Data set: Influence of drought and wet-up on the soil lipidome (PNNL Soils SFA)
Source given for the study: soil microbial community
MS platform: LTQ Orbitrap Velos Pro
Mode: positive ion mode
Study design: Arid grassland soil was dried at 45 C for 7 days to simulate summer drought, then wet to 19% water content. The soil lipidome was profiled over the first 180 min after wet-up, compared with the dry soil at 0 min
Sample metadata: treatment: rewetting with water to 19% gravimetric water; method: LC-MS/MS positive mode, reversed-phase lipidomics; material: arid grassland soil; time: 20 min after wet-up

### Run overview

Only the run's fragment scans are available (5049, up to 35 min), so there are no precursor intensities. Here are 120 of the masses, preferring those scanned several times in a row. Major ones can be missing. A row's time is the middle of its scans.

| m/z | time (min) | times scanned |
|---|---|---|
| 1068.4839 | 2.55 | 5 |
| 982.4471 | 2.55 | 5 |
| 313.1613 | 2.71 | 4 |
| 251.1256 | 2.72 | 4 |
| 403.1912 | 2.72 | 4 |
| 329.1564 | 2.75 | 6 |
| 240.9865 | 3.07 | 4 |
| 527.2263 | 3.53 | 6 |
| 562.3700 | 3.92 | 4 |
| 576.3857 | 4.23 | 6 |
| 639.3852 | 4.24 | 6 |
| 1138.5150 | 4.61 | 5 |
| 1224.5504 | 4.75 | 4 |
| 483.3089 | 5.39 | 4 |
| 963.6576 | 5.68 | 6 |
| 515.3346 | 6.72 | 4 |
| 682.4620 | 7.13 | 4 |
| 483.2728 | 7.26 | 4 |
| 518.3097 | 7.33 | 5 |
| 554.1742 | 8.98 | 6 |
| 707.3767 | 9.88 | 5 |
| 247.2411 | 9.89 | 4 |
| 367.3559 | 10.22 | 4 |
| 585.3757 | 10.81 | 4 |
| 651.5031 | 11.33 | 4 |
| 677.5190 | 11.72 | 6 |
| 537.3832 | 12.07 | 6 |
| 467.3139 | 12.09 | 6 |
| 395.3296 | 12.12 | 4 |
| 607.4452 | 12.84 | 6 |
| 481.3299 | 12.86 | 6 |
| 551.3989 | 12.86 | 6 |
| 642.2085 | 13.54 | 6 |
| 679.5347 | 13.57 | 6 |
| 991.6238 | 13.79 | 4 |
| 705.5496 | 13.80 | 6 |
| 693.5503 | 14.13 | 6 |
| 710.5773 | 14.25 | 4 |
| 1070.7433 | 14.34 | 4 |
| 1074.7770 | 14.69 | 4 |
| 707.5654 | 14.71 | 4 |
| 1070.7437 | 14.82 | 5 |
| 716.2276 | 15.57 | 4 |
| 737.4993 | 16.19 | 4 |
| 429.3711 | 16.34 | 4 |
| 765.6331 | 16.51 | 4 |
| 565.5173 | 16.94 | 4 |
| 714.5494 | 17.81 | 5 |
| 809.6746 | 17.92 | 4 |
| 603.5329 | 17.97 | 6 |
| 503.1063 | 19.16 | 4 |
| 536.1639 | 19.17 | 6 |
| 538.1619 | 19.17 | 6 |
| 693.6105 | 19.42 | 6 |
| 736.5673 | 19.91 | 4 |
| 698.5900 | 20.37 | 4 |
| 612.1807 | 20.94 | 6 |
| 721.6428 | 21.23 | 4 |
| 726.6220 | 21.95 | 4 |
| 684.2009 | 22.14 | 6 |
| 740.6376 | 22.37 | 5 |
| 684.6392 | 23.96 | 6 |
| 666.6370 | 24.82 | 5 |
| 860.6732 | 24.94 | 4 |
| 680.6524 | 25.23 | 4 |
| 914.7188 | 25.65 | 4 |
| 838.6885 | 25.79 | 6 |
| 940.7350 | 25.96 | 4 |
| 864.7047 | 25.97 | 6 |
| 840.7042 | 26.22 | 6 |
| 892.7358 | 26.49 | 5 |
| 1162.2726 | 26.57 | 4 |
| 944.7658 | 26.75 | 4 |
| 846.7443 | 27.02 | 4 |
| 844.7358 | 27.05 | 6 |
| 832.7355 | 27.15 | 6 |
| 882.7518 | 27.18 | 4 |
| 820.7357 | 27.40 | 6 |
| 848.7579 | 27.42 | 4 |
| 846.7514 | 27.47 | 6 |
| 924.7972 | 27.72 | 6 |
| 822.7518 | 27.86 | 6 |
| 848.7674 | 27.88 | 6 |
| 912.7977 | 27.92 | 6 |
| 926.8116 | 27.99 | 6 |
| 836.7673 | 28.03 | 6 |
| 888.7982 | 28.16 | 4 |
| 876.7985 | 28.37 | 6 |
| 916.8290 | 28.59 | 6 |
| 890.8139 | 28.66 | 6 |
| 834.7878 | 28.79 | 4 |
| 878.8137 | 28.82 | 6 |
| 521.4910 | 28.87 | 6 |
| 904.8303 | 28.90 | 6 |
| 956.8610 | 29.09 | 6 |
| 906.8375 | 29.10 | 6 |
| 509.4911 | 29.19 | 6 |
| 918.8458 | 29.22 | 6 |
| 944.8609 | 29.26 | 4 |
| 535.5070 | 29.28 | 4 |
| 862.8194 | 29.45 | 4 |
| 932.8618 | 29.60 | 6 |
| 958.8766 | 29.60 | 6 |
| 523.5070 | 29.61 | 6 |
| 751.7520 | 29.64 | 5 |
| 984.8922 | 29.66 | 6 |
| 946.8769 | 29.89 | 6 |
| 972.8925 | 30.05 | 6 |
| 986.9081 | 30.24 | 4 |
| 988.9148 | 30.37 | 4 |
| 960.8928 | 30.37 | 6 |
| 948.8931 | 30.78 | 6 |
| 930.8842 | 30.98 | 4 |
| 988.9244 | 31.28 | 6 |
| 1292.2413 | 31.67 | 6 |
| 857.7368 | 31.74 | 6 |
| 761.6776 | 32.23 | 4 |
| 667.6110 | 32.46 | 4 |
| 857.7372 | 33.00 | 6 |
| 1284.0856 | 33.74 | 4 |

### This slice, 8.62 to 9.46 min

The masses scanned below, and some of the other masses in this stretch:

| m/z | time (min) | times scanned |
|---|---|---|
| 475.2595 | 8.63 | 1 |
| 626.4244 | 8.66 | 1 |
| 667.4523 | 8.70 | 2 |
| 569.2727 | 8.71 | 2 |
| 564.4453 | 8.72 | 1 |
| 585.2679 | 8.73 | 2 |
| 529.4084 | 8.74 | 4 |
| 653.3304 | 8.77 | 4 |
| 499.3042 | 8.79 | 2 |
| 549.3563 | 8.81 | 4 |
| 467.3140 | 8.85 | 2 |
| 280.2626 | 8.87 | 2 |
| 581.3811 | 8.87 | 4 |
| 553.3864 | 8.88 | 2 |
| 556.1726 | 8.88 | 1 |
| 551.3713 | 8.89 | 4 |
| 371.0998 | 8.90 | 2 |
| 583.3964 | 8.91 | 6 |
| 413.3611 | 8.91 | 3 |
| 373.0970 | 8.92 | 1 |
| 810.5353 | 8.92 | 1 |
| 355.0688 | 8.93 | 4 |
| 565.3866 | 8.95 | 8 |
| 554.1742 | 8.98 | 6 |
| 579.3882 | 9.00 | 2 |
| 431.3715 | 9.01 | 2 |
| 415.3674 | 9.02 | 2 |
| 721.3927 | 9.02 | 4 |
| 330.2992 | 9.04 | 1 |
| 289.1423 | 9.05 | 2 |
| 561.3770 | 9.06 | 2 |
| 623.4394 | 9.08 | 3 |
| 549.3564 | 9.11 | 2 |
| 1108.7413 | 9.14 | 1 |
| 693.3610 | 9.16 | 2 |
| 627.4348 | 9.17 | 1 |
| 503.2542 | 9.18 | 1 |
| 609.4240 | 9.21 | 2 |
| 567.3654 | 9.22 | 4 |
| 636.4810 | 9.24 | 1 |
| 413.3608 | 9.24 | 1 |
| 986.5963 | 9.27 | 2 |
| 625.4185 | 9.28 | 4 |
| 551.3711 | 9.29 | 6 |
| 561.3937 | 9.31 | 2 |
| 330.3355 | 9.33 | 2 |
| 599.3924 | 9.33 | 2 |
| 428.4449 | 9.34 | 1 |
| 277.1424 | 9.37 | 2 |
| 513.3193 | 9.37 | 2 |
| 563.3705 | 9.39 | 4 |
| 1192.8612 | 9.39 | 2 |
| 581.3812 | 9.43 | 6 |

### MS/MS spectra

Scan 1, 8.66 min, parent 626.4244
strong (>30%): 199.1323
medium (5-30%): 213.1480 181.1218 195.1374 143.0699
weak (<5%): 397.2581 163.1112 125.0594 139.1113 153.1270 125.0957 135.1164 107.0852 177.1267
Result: Ion C34H60NO9+, likely [M+NH4]+ of C34H56O9; structure open. Confidence 0.97.
Peaks: 143.0699 C7H11O3+; 181.1218 C11H17O2+; 195.1374 C12H19O2+; 199.1323 C11H19O3+; 213.1480 C12H21O3+
Chance of each structure for C34H56O9 [M+NH4]+: CCC1CC2CCC(O2)C(C)C(=O)OC(C(C)C)CC2CCC(O2)C(C)C(=O)OC(CC)CC2CCC(O2)C(C)C(=O)O1 (in silico) 0.07; CCC1CC2CCC(O2)C(CC)C(=O)OC(CC)CC2CCC(O2)C(C)C(=O)OC(CC)CC2CCC(O2)C(C)C(=O)O1 (in silico) 0.03; not listed 0.90

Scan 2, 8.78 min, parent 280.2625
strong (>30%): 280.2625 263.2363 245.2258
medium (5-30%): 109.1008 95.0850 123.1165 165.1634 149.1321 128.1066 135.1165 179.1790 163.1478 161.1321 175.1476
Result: Ion C18H34NO+, likely [M+H]+ of C18H33NO; structure open. Confidence 0.88.
Peaks: 95.0850 C7H11+; 109.1008 C8H13+; 123.1165 C9H15+; 128.1066 C7H14NO+; 135.1165 C10H15+; 149.1321 C11H17+; 163.1478 C12H19+; 165.1634 C12H21+; 179.1790 C13H23+; 245.2258 C18H29+ (loss of H2O + NH3); 263.2363 C18H31O+ (loss of NH3); 280.2625 C18H34NO+ precursor

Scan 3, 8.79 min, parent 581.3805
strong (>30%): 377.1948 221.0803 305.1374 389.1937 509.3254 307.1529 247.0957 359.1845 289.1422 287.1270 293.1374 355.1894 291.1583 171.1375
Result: Tentative composition C36H53O6+. Confidence 0.88.
Peaks: 171.1375 C10H19O2+; 221.0803 C12H13O4+; 247.0957 C14H15O4+; 287.1270 C17H19O4+; 289.1422 C17H21O4+; 291.1583 C17H23O4+; 293.1374 C16H21O5+; 305.1374 C17H21O5+; 307.1529 C17H23O5+; 355.1894 C22H27O4+; 359.1845 C21H27O5+; 377.1948 C21H29O6+; 389.1937 C22H29O6+; 509.3254 C32H45O5+ (loss of C4H8O)

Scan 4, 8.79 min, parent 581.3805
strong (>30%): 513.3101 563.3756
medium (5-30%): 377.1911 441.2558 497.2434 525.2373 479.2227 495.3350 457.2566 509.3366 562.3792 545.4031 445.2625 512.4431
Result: Tentative composition C36H53O6+. A better scan would help confirm this. Some main peaks are unassigned, so the spectrum may be mixed.

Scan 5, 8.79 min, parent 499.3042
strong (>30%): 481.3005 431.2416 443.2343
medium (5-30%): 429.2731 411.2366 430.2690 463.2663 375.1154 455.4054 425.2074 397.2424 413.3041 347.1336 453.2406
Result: Tentative composition C30H43O6+. A better scan would help confirm this.

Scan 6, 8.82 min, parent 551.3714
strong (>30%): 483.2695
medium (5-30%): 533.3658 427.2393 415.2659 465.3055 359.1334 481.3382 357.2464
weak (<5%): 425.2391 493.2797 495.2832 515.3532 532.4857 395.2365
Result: Tentative composition C35H51O5+. A better scan would help confirm this. Some main peaks are unassigned, so the spectrum may be mixed.

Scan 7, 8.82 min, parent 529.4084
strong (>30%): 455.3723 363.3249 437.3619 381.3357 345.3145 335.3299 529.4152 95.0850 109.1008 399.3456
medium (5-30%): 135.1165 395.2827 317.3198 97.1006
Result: Tentative composition C30H57O7+. Confidence 0.56.
Peaks: 95.0850 C7H11+; 97.1006 C7H13+; 109.1008 C8H13+; 135.1165 C10H15+; 317.3198 C23H41+; 335.3299 C23H43O+; 363.3249 C24H43O2+; 381.3357 C24H45O3+; 399.3456 C24H47O4+; 437.3619 C27H49O4+ (loss of C3H8O3); 455.3723 C27H51O5+ (loss of C3H6O2)

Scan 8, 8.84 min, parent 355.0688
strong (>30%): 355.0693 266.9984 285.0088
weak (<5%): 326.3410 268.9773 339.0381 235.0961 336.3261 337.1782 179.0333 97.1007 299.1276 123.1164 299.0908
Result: Reads as siloxane background ion. Confidence 0.95.

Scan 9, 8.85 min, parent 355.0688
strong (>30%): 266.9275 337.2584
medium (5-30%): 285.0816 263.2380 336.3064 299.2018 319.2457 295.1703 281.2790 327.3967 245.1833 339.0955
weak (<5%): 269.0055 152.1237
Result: Reads as siloxane background ion. A better scan would help confirm this. Confidence 0.93.

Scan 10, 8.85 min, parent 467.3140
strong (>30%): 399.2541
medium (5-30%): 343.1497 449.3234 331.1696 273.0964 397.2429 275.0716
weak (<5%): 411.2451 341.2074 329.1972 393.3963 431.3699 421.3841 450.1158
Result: Composition C30H43O4+; not identified further. A better scan would help confirm this.

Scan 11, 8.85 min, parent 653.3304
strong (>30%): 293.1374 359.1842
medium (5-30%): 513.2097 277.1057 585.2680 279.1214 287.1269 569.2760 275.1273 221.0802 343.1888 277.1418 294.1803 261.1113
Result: Tentative composition C33H50N4NaO6S+. A better scan would help confirm this. Confidence 0.62.
Peaks: 221.0802 C12H13O4+; 294.1803 C15H24N3O3+; 585.2680 C28H42N4NaO6S+ (loss of C5H8)
Chance of each structure for C33H50N4O6S [M+Na]+: Remikiren, CC(C)(C)S(=O)(=O)CC(Cc1ccccc1)C(=O)NC(Cc1cnc[nH]1)C(=O)NC(CC1CCCCC1)C(O)C(O)C1CC1 0.25; not listed 0.75

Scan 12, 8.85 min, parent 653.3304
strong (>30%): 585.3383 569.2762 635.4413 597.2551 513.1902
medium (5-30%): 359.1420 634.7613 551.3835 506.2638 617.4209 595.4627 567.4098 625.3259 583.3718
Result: Tentative composition C33H50N4NaO6S+. A better scan would help confirm this. Confidence 0.63.
Peaks: 513.1902 C24H32N3NaO6S+•
Chance of each structure for C33H50N4O6S [M+Na]+: Remikiren, CC(C)(C)S(=O)(=O)CC(Cc1ccccc1)C(=O)NC(Cc1cnc[nH]1)C(=O)NC(CC1CCCCC1)C(O)C(O)C1CC1 0.25; not listed 0.75

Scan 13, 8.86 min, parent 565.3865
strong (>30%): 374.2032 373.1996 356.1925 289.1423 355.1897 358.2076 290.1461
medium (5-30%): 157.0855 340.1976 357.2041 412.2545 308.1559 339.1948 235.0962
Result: Tentative composition C36H53O5+. Some main peaks are unassigned, so the spectrum may be mixed.

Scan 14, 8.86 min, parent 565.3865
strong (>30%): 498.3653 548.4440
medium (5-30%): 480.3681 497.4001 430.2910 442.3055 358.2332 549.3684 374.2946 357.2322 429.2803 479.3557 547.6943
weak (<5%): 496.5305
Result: Tentative composition C36H53O5+. A better scan would help confirm this. Some main peaks are unassigned, so the spectrum may be mixed.

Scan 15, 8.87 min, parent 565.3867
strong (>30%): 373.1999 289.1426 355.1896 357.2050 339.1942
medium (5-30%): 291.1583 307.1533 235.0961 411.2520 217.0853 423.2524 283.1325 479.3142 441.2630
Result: Tentative composition C36H53O5+. Confidence 0.88.
Peaks: 217.0853 C13H13O3+; 235.0961 C13H15O4+; 283.1325 C18H19O3+; 289.1426 C17H21O4+; 291.1583 C17H23O4+; 307.1533 C17H23O5+; 339.1942 C22H27O3+; 355.1896 C22H27O4+; 357.2050 C22H29O4+; 373.1999 C22H29O5+; 411.2520 C26H35O4+; 423.2524 C27H35O4+; 441.2630 C27H37O5+; 479.3142 C31H43O4+ (loss of C5H10O)

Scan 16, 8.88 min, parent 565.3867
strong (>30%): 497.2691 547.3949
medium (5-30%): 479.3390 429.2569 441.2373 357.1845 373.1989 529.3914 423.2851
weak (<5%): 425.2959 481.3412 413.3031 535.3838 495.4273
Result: Tentative composition C36H53O5+. A better scan would help confirm this. Some main peaks are unassigned, so the spectrum may be mixed.

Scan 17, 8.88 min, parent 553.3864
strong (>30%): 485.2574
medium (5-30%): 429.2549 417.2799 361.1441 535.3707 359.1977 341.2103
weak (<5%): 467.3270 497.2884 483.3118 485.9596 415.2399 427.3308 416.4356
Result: Composition C35H53O5+; not identified further. A better scan would help confirm this. Some main peaks are unassigned, so the spectrum may be mixed.

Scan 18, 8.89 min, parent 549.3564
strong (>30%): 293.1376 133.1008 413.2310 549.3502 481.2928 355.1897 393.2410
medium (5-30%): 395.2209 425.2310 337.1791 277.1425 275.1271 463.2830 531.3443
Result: Tentative composition C36H45N4O+. A better scan would help confirm this. Confidence 0.77.
Peaks: 133.1008 C10H13+; 275.1271 C17H15N4+; 293.1376 C17H17N4O+; 355.1897 C23H23N4+; 395.2209 C26H27N4+; 413.2310 C26H29N4O+; 425.2310 C27H29N4O+; 463.2830 C31H35N4+ (loss of C5H10O); 481.2928 C31H37N4O+ (loss of C5H8); 531.3443 C36H43N4+ (loss of H2O)

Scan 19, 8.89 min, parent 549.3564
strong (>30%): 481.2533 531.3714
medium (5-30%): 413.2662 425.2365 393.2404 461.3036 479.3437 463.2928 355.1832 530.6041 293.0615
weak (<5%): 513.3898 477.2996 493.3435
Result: Tentative composition C36H45N4O+. A better scan would help confirm this. Some main peaks are unassigned, so the spectrum may be mixed.

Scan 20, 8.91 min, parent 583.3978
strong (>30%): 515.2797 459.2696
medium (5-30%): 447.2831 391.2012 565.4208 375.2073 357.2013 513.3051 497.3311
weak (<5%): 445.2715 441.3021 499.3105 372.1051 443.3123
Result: Composition C36H55O6+; not identified further. A better scan would help confirm this. Some main peaks are unassigned, so the spectrum may be mixed.

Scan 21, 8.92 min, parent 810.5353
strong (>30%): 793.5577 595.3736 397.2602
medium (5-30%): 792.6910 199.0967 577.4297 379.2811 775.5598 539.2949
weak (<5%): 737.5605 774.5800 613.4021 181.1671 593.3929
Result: Composition C44H76NO12+; not identified further. A better scan would help confirm this.

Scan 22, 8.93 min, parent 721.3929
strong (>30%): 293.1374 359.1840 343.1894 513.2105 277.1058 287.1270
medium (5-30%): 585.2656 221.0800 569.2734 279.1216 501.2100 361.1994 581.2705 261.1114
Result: Ranked ion formulas (unconfirmed): C42H57O10+, score 0.77. The first would be C42H56O10 as [M+H]+. If C42H57O10+: fragment formulas: 585.2656 C32H41O10+, 581.2705 C33H41O9+, 569.2734 C32H41O9+, 513.2105 C28H33O9+, 501.2100 C27H33O9+, 361.1994 C21H29O5+, 359.1840 C21H27O5+, 343.1894 C21H27O4+, 293.1374 C16H21O5+, 287.1270 C17H19O4+, 279.1216 C15H19O5+, 277.1058 C15H17O5+, 261.1114 C15H17O4+, 221.0800 C12H13O4+. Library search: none.

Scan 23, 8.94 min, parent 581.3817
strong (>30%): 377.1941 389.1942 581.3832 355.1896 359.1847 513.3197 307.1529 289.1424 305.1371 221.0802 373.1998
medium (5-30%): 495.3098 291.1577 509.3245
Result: Tentative composition C36H53O6+. Confidence 0.88.
Peaks: 221.0802 C12H13O4+; 289.1424 C17H21O4+; 291.1577 C17H23O4+; 305.1371 C17H21O5+; 307.1529 C17H23O5+; 355.1896 C22H27O4+; 359.1847 C21H27O5+; 373.1998 C22H29O5+; 377.1941 C21H29O6+; 389.1942 C22H29O6+; 495.3098 C31H43O5+ (loss of C5H10O); 509.3245 C32H45O5+ (loss of C4H8O); 513.3197 C31H45O6+ (loss of C5H8); 581.3832 C36H53O6+ precursor

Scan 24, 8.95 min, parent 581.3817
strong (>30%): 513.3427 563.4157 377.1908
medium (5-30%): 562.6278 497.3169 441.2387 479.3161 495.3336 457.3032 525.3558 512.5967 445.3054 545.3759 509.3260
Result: Tentative composition C36H53O6+. A better scan would help confirm this. Some main peaks are unassigned, so the spectrum may be mixed.

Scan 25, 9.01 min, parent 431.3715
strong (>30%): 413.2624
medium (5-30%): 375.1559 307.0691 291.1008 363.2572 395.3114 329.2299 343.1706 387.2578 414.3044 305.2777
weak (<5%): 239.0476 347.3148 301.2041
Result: Tentative composition C25H51O5+. Another ion of the same compound would help confirm this. Some main peaks are unassigned, so the spectrum may be mixed.

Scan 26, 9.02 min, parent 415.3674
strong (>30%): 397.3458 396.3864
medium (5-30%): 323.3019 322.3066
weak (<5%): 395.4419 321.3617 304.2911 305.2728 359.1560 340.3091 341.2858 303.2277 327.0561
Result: Tentative composition C25H49O4+. What was isolated is the M+2 isotope of that ion.

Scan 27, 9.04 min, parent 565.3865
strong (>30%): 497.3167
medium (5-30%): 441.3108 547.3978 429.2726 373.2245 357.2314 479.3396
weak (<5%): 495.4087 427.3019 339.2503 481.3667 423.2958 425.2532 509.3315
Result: Tentative composition C36H53O5+. A better scan would help confirm this. Some main peaks are unassigned, so the spectrum may be mixed.

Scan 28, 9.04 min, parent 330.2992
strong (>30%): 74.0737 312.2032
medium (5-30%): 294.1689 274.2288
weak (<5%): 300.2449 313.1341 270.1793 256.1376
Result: Tentative composition C19H40NO3+.

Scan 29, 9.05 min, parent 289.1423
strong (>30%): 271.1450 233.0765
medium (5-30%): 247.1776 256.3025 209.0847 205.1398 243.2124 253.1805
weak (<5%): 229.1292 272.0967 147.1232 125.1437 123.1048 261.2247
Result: Composition C17H21O4+; not identified further. A better scan would help confirm this. Some main peaks are unassigned, so the spectrum may be mixed.

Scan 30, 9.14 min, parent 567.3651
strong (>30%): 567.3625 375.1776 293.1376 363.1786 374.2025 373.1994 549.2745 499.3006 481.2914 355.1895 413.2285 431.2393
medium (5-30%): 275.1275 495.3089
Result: No formula scored well. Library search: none.

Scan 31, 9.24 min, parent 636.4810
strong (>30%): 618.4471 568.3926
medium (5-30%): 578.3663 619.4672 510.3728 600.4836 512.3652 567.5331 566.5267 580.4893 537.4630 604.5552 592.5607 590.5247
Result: Tentative composition C37H66NO7+. A better scan would help confirm this.

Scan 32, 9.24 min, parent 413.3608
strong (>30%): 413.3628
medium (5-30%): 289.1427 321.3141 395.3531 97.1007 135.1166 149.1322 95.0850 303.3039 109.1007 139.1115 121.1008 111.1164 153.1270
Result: Composition C25H49O4+; not identified further. Confidence 0.99.
Peaks: 95.0850 C7H11+; 97.1007 C7H13+; 109.1007 C8H13+; 111.1164 C8H15+; 121.1008 C9H13+; 135.1166 C10H15+; 139.1115 C9H15O+; 149.1322 C11H17+; 153.1270 C10H17O+; 303.3039 C22H39+; 321.3141 C22H41O+ (loss of C3H8O3); 413.3628 C25H49O4+ precursor

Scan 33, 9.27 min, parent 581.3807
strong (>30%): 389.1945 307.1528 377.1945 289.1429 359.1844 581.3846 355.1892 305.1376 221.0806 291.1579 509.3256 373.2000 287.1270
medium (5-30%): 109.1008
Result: Tentative composition C36H53O6+. Confidence 0.88.
Peaks: 109.1008 C8H13+; 221.0806 C12H13O4+; 287.1270 C17H19O4+; 289.1429 C17H21O4+; 291.1579 C17H23O4+; 305.1376 C17H21O5+; 307.1528 C17H23O5+; 355.1892 C22H27O4+; 359.1844 C21H27O5+; 373.2000 C22H29O5+; 377.1945 C21H29O6+; 389.1945 C22H29O6+; 509.3256 C32H45O5+ (loss of C4H8O); 581.3846 C36H53O6+ precursor

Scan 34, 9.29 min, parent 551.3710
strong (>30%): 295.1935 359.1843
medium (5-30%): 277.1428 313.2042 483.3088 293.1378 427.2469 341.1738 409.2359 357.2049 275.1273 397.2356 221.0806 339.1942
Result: Tentative composition C35H51O5+. Some main peaks are unassigned, so the spectrum may be mixed.

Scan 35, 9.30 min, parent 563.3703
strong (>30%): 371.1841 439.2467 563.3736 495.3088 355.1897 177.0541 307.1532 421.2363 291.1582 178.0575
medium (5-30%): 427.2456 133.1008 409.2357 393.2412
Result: Tentative composition C36H51O5+. Confidence 0.53.
Peaks: 133.1008 C10H13+; 177.0541 C10H9O3+; 291.1582 C17H23O4+; 307.1532 C17H23O5+; 355.1897 C22H27O4+; 371.1841 C22H27O5+; 393.2412 C26H33O3+; 409.2357 C26H33O4+; 421.2363 C27H33O4+; 427.2456 C26H35O5+; 439.2467 C27H35O5+; 495.3088 C31H43O5+ (loss of C5H8); 563.3736 C36H51O5+ precursor

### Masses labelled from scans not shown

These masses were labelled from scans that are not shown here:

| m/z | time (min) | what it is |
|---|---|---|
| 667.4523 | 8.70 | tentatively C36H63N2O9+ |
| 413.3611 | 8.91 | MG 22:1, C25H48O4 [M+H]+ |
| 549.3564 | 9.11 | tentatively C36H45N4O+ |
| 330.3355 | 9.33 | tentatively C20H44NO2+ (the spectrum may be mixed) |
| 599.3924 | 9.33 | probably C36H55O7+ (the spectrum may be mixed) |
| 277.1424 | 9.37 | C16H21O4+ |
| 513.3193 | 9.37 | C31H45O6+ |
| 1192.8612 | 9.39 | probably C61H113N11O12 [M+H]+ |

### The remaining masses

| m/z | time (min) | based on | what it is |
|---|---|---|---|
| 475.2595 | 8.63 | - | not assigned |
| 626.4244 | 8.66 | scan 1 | probably C34H56O9 [M+NH4]+ |
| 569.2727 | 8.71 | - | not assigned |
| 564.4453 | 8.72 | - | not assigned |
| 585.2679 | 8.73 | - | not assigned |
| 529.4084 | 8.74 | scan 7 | tentatively C30H57O7+ |
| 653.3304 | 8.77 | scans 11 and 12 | tentatively C33H50N4NaO6S+ |
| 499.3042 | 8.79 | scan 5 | tentatively C30H43O6+ |
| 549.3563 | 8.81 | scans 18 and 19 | tentatively C36H45N4O+ |
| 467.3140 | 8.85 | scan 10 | probably C30H43O4+ |
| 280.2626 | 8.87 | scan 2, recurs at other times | probably C18H33NO [M+H]+ (perhaps background, or a peak's tail) |
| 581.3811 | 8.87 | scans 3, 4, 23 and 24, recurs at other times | tentatively C36H53O6+ (perhaps background, or a peak's tail) |
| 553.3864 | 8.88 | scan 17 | probably C35H53O5+ (the spectrum may be mixed) |
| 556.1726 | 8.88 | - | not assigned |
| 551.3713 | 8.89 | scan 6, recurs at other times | tentatively C35H51O5+ (the spectrum may be mixed) (perhaps background, or a peak's tail) |
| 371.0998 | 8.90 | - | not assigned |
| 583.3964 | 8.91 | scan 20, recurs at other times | probably C36H55O6+ (the spectrum may be mixed) (perhaps background, or a peak's tail) |
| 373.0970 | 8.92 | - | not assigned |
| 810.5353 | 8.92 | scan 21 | probably C44H76NO12+ |
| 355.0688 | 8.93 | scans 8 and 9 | probably a siloxane background ion |
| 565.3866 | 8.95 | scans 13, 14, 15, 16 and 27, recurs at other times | tentatively C36H53O5+ (the spectrum may be mixed) (perhaps background, or a peak's tail) |
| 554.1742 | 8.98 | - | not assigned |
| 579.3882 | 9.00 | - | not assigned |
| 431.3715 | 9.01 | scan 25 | tentatively C25H51O5+ (the spectrum may be mixed) |
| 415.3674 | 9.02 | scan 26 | perhaps an isotope peak of C25H49O4+ |
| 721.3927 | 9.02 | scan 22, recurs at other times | not assigned (perhaps background, or a peak's tail) |
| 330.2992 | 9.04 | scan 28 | tentatively C19H40NO3+ |
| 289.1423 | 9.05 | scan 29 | probably C17H21O4+ (the spectrum may be mixed) |
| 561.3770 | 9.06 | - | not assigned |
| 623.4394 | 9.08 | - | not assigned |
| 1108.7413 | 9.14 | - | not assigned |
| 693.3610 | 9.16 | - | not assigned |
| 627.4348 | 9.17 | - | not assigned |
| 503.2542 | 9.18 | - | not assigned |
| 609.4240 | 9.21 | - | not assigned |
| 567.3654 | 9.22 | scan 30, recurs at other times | not assigned (perhaps background, or a peak's tail) |
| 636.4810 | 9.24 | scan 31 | tentatively C37H66NO7+ |
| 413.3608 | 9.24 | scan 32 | C25H49O4+ |
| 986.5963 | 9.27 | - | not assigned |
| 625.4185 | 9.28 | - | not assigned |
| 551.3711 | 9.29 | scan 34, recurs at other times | tentatively C35H51O5+ (the spectrum may be mixed) (perhaps background, or a peak's tail) |
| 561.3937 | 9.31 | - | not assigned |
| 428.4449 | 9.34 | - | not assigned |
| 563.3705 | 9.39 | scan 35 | tentatively C36H51O5+ |
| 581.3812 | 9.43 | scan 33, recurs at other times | tentatively C36H53O6+ (perhaps background, or a peak's tail) |